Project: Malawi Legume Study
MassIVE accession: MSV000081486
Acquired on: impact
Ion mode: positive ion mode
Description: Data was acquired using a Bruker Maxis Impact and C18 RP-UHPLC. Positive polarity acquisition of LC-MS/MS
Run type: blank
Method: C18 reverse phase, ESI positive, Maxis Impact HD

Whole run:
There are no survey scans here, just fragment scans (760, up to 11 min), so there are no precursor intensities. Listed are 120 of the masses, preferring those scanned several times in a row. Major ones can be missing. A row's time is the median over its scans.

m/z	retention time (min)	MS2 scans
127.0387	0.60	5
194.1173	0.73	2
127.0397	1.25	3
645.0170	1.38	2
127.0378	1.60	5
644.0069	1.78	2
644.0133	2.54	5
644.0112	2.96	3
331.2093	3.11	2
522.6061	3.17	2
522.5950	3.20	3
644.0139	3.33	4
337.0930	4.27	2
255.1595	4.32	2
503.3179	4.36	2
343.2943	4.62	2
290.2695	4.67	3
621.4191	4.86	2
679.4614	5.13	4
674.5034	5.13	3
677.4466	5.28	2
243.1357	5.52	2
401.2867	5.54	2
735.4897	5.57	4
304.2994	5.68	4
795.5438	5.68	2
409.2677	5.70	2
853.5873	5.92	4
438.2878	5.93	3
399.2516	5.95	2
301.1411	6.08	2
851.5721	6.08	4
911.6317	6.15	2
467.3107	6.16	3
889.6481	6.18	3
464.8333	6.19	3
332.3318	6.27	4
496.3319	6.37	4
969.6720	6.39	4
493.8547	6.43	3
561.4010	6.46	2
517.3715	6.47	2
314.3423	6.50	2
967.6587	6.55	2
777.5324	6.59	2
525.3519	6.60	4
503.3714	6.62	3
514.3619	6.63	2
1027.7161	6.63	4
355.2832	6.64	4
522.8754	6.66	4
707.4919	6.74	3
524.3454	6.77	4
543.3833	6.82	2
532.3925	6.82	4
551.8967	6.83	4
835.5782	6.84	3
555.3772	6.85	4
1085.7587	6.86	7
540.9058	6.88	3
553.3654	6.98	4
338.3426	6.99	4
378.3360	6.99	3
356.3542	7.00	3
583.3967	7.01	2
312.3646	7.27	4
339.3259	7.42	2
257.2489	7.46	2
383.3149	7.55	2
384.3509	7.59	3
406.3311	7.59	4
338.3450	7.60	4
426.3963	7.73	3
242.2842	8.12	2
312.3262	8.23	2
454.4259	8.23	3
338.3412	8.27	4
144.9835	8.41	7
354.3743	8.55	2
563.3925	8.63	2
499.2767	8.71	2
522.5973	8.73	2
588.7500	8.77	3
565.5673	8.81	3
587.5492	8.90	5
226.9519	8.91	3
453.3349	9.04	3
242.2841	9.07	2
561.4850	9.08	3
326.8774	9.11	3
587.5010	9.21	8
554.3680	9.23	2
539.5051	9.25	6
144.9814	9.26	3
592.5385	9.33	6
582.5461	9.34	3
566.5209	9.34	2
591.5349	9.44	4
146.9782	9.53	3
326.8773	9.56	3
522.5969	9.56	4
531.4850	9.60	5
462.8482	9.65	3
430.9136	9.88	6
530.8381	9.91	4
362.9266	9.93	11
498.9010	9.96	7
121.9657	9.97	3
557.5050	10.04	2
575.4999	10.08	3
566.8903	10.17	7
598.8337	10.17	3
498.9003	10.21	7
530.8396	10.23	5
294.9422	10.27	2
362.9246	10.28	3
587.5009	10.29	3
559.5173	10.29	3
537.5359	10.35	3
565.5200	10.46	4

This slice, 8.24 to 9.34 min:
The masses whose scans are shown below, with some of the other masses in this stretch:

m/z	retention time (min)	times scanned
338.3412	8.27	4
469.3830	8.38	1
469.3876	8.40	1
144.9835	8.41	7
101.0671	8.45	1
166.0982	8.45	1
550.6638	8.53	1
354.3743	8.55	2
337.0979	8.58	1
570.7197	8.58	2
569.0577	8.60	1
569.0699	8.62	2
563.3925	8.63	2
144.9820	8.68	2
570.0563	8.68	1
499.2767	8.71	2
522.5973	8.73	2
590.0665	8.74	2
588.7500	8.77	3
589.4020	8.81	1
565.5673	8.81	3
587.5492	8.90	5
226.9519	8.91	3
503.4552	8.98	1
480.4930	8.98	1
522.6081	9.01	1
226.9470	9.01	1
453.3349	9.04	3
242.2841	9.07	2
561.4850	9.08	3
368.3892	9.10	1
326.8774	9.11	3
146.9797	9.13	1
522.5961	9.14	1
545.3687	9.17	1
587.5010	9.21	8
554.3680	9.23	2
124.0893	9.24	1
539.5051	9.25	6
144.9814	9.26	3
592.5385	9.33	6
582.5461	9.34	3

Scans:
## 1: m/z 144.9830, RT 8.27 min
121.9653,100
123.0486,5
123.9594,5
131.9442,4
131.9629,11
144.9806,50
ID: Reads as inorganic or metal-containing ion. Confidence 0.80.

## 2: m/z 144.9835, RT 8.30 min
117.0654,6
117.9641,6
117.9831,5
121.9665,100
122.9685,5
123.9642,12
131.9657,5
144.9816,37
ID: Best ion formula, uncertain: C5H2N2NaS+. This scan alone may not settle the call. Much of the strong signal is not assigned to this ion.

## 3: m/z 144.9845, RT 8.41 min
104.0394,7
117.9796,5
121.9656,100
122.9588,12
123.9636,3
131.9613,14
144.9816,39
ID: Best ion formula, uncertain: C5H2N2NaS+. Much of the strong signal is not assigned to this ion.

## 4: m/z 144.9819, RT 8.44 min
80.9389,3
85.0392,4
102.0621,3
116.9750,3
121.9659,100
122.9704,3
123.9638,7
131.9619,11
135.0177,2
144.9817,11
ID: Reads as inorganic or metal-containing ion. Confidence 0.80.

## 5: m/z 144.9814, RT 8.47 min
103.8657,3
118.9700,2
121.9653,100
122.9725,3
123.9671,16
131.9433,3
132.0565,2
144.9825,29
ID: Reads as inorganic or metal-containing ion. Confidence 0.80.

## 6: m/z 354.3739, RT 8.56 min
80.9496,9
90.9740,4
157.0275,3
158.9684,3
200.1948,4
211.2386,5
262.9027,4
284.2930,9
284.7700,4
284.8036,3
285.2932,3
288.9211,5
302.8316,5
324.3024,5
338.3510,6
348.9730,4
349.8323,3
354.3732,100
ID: Best ion formula, uncertain: C23H48NO+. This scan alone may not settle the call.

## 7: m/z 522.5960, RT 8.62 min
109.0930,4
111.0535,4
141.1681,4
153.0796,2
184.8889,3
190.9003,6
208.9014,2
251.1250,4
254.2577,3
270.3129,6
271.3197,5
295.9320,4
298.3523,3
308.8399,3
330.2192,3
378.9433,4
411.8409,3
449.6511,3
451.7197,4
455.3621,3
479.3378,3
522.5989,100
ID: Best ion formula, uncertain: C36H76N+.

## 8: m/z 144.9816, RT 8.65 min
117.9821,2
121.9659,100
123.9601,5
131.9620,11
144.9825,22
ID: Reads as inorganic or metal-containing ion. Confidence 0.80.

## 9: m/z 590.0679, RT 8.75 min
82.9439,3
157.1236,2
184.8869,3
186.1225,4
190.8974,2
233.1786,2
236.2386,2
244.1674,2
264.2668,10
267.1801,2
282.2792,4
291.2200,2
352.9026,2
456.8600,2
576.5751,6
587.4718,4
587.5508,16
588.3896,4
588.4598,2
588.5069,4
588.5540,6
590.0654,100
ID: Reads as inorganic or metal-containing ion. This scan alone may not settle the call. Confidence 0.78.

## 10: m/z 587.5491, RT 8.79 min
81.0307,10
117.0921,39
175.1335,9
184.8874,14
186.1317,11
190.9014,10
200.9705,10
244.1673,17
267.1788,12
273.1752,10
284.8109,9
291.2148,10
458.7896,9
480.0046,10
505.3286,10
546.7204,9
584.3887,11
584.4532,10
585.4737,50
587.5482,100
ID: Best ion formula, uncertain: C36H72N2NaO2+. Another ion of the same compound would help confirm this.

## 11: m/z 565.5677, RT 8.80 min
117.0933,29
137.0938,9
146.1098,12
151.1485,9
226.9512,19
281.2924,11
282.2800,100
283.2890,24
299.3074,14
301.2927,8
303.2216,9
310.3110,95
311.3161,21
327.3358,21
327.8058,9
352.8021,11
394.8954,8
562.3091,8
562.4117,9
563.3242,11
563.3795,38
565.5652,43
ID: Best ion formula, uncertain: C36H73N2O2+. Confidence 0.57.
Chance of each structure for C36H72N2O2 [M+H]+: N-[2-(hexadecanoylamino)ethyl]octadecanamide, CCCCCCCCCCCCCCCCCC(=O)NCCNC(=O)CCCCCCCCCCCCCCC 0.20; N-[4-(hexadecanoylamino)butyl]hexadecanamide, CCCCCCCCCCCCCCCC(=O)NCCCCNC(=O)CCCCCCCCCCCCCCC 0.11; not listed 0.69
Annotated peaks: 565.5652: precursor; 327.3358: C20H43N2O+; 310.3110: C20H40NO+; 299.3074: C18H39N2O+; 282.2800: C18H36NO+; 151.1485: C11H19+

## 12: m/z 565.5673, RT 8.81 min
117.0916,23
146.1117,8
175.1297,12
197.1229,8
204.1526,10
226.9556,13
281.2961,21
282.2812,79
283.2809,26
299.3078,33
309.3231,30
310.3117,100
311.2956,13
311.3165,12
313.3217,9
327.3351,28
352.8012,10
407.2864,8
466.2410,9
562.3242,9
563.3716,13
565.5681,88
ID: Tentatively N-[2-(hexadecanoylamino)ethyl]octadecanamide, CCCCCCCCCCCCCCCCCC(=O)NCCNC(=O)CCCCCCCCCCCCCCC or a related isomer (C36H72N2O2, [M+H]+). Confidence 0.69.
Annotated peaks: 565.5681: precursor; 327.3351: C20H43N2O+; 313.3217: C19H41N2O+; 311.2956: C20H39O2+; 310.3117: C20H40NO+; 299.3078: C18H39N2O+; 282.2812: C18H36NO+; 281.2961: C18H37N2+; 117.0916: C6H13O2+

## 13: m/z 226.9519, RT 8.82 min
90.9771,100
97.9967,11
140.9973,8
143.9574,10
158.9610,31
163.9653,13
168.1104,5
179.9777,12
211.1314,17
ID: Reads as salt cluster ion. Confidence 0.80.

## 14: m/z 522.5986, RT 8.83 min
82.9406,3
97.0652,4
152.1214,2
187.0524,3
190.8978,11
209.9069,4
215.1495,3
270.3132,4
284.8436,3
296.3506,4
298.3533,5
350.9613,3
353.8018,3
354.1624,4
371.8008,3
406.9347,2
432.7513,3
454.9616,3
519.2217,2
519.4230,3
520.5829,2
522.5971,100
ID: Best ion formula, uncertain: C36H76N+.

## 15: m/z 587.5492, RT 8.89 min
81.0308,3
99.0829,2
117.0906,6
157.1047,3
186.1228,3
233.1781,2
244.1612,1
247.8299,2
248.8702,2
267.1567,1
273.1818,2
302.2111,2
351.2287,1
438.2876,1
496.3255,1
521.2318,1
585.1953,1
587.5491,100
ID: Ion formula C36H72N2NaO2+; adduct and structure open. Another ion of the same compound would help confirm this.

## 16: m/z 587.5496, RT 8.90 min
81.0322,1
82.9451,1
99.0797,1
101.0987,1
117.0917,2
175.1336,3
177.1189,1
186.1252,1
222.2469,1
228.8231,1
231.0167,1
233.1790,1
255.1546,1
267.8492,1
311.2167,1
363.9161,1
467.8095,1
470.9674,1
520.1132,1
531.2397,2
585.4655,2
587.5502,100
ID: Ion formula C36H72N2NaO2+; adduct and structure open. Another ion of the same compound would help confirm this.

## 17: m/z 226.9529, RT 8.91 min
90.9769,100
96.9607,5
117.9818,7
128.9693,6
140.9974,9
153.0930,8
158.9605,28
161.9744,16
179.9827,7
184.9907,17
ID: Reads as salt cluster ion. Confidence 0.80.

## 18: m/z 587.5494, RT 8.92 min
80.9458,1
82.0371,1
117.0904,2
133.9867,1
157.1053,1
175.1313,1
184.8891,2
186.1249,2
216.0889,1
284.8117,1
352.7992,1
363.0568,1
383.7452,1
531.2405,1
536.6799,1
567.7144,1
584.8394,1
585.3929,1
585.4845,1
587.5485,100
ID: Ion formula C36H72N2NaO2+; adduct and structure open. Another ion of the same compound would help confirm this.

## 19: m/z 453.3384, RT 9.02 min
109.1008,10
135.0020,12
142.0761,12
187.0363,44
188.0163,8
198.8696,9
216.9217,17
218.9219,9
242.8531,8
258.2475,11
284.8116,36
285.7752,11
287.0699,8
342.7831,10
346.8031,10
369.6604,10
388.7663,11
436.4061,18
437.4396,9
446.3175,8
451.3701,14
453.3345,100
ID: Best ion formula, uncertain: C30H45O3+. This scan alone may not settle the call. Much of the strong signal is not assigned to this ion.

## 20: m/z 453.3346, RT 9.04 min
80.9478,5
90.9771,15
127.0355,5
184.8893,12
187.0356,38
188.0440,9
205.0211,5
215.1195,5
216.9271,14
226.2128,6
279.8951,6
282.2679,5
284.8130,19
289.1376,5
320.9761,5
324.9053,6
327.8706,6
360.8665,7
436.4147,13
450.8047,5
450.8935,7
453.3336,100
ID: Best ion formula, uncertain: C30H45O3+. This scan alone may not settle the call. Much of the strong signal is not assigned to this ion.

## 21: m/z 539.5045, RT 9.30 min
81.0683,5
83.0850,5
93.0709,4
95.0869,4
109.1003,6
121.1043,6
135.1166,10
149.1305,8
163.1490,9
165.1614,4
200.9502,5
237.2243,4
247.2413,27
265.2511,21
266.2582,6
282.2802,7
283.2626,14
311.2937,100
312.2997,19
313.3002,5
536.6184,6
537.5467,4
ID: Ion formula C34H67O4+; adduct and structure open. Confidence 1.00. Class: Fatty Acyls.
Annotated peaks: 311.2937: C20H39O2+; 283.2626: C18H35O2+; 265.2511: C18H33O+; 247.2413: C18H31+; 163.1490: C12H19+; 135.1166: C10H15+; 109.1003: C8H13+; 95.0869: C7H11+; 93.0709: C7H9+; 83.0850: C6H11+

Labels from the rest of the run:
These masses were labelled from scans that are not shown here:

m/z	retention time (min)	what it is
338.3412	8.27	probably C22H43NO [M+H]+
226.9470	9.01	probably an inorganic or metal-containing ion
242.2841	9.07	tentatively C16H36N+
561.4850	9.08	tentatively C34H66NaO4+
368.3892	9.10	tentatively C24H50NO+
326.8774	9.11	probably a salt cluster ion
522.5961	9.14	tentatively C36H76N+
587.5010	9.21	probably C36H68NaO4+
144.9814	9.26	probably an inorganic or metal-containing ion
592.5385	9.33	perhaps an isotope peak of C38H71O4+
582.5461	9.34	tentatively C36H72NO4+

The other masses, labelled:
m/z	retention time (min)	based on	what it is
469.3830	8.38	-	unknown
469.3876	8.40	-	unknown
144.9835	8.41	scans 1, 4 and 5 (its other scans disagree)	probably an inorganic or metal-containing ion
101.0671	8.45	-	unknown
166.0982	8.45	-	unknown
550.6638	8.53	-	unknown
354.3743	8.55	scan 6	tentatively C23H48NO+
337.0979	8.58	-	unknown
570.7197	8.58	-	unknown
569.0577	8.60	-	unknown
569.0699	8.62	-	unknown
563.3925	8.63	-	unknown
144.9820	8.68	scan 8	probably an inorganic or metal-containing ion
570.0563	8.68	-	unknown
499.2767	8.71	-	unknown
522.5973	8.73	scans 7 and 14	tentatively C36H76N+
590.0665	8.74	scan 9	probably an inorganic or metal-containing ion
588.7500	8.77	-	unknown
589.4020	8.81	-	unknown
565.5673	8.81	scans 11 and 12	tentatively N-[2-(hexadecanoylamino)ethyl]octadecanamide or an isomer, C36H72N2O2 [M+H]+, usually a lab contaminant
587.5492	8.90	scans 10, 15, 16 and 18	tentatively C36H72N2NaO2+
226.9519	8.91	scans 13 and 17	probably a salt cluster ion
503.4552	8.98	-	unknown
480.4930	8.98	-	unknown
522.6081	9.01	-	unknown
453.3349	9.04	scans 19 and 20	tentatively C30H45O3+ (the spectrum may be mixed)
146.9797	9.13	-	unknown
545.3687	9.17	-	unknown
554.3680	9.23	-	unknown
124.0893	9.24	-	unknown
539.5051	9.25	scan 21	C34H67O4+